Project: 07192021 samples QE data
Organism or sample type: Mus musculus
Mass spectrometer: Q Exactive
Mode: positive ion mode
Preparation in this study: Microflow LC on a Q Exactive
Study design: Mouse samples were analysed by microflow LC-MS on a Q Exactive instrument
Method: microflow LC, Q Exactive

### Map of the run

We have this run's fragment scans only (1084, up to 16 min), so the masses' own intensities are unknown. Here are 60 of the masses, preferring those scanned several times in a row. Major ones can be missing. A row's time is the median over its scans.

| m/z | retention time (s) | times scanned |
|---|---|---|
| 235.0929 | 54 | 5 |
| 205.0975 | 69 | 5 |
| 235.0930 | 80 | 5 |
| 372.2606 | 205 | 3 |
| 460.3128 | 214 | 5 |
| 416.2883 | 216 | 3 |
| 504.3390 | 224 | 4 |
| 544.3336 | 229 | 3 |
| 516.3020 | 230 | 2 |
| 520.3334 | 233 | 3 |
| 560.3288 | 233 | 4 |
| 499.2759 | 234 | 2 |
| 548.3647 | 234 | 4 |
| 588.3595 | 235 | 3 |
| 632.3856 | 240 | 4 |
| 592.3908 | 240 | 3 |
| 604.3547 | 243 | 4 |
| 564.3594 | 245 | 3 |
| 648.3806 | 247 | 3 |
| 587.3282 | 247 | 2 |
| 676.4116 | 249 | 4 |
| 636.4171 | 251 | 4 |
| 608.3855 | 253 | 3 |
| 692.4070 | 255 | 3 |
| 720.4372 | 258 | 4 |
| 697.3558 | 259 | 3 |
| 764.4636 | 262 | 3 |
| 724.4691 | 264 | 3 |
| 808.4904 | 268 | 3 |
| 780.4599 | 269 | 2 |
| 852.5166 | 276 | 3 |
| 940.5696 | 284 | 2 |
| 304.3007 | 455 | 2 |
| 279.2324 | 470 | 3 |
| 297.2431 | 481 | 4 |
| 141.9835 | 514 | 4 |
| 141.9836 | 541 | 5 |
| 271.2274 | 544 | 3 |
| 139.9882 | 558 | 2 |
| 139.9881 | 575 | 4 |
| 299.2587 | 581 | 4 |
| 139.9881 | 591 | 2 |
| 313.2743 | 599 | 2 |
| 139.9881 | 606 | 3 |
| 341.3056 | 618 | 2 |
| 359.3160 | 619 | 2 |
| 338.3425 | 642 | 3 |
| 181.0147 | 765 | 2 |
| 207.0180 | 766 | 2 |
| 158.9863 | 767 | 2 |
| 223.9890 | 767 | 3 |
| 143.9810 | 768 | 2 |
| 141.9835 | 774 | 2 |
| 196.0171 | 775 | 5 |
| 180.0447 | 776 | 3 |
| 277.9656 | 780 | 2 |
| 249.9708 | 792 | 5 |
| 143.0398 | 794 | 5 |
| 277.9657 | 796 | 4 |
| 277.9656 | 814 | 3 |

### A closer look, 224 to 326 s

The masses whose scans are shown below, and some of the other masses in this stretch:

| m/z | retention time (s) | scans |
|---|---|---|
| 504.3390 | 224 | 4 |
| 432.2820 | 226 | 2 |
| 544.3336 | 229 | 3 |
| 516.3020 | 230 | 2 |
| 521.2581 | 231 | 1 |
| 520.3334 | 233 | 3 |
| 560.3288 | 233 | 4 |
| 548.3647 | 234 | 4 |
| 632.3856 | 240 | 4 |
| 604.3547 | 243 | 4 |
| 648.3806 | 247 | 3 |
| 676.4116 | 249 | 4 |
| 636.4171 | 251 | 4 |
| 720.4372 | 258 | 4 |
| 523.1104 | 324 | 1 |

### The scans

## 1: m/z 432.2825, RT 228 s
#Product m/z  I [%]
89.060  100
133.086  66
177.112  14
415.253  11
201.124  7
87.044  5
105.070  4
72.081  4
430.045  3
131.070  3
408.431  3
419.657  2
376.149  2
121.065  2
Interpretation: Likely Nonaethylene glycol, OCCOCCOCCOCCOCCOCCOCCOCCOCCO (C18H38O10, [M+NH4]+). Estimated probability 0.87. Class: Organooxygen compounds.
Ranked candidates for C18H38O10 [M+NH4]+:
Nonaethylene glycol, OCCOCCOCCOCCOCCOCCOCCOCCOCCO, p=0.87
something else, p=0.13
Peak assignments:
m/z 87.044 C4H7O2+
m/z 89.060 C4H9O2+ (piece *CCOCCO)
m/z 105.070 C8H9+
m/z 133.086 C6H13O3+ (piece *CCOCCOCCO)
m/z 177.112 C8H17O4+ (piece *CCOCCOCCOCCO)

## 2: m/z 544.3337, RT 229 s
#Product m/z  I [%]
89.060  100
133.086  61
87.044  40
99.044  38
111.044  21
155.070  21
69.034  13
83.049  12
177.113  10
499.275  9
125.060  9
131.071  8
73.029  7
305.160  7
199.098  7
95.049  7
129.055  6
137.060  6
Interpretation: Ion formula probably C24H50NO12+. Estimated probability 0.75.
Peak assignments:
m/z 69.034 C4H5O+
m/z 73.029 C3H5O2+
m/z 83.049 C5H7O+
m/z 87.044 C4H7O2+
m/z 89.060 C4H9O2+
m/z 95.049 C6H7O+
m/z 99.044 C5H7O2+
m/z 111.044 C6H7O2+
m/z 125.060 C7H9O2+
m/z 129.055 C6H9O3+
m/z 131.071 C6H11O3+
m/z 133.086 C6H13O3+
m/z 137.060 C8H9O2+
m/z 155.070 C8H11O3+
m/z 177.113 C8H17O4+
m/z 499.275 C22H43O12+ loss of C2H7N

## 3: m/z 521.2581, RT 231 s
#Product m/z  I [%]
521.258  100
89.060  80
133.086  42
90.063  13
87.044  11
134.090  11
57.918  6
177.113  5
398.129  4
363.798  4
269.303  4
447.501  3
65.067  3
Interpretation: C22H42NaO12+; most likely C22H42O12 as [M+Na]+. No structure assigned. Another ion of the same compound would help confirm this. Estimated probability 0.87.
Peak assignments:
m/z 87.044 C4H7O2+
m/z 89.060 C4H9O2+
m/z 133.086 C6H13O3+
m/z 177.113 C8H17O4+
m/z 521.258 precursor

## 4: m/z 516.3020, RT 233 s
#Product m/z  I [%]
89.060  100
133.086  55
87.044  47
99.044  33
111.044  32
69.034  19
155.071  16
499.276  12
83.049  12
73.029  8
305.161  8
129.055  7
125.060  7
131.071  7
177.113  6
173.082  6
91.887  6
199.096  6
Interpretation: Comes out with scan 3, and together they fit one molecule, C22H42O12, as [M+Na]+ there and [M+NH4]+ here. That would make the ion C22H46NO12+.
Ranked candidates for C22H42O12 [M+NH4]+:
OCCOCCOCCOCCOC1COC2C(OCCOCCOCCOCCO)COC12, p=0.28
O=C(CCCCC(=O)OCCOCCOCCOCCO)OCCOCCOCCOCCO, p=0.06
OCCOCCOCCOCCOCCOC1COC2C(OCCOCCOCCO)COC12 (in silico), p=0.03
something else, p=0.63
Peak assignments:
m/z 69.034 C4H5O+
m/z 73.029 C3H5O2+
m/z 83.049 C5H7O+
m/z 87.044 C4H7O2+
m/z 89.060 C4H9O2+
m/z 99.044 C5H7O2+
m/z 111.044 C6H7O2+
m/z 125.060 C7H9O2+
m/z 129.055 C6H9O3+
m/z 131.071 C6H11O3+
m/z 133.086 C6H13O3+
m/z 155.071 C8H11O3+
m/z 173.082 C8H13O4+
m/z 177.113 C8H17O4+
m/z 199.096 C10H15O4+
m/z 499.276 C22H43O12+ loss of NH3

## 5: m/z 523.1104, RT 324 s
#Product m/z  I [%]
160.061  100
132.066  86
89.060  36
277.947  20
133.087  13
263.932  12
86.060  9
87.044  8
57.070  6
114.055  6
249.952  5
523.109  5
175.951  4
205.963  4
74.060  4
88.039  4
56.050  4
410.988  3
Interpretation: Formula: undetermined. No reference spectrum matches.

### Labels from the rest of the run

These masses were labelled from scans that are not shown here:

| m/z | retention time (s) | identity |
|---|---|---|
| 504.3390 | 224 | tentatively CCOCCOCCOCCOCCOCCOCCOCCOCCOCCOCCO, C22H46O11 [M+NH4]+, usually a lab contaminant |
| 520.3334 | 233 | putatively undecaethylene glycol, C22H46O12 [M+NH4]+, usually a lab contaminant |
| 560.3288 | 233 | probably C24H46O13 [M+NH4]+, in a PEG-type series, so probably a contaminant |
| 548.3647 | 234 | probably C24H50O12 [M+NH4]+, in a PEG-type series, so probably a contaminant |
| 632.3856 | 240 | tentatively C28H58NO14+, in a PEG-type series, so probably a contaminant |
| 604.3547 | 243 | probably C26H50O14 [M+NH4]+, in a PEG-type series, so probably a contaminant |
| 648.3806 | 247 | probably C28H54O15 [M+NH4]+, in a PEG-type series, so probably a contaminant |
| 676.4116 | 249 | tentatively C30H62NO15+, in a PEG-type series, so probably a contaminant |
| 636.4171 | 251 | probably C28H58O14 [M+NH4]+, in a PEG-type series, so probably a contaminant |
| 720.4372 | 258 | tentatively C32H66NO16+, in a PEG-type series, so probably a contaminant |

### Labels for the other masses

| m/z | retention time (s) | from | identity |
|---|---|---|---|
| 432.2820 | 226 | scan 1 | likely Nonaethylene glycol, C18H38O10 [M+NH4]+, usually a lab contaminant |
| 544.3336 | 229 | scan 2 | tentatively C24H50NO12+, in a PEG-type series, so probably a contaminant |
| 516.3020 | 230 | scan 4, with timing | probably [M+NH4]+ of the molecule that gives 521.2581 (C22H42O12) |
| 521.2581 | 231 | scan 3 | probably C22H42O12 [M+Na]+ |
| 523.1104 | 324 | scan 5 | not assigned |

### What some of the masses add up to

- At 231 s, 2 masses probably come from one molecule, C22H42O12: 521.2581 [M+Na]+ and 516.3020 [M+NH4]+.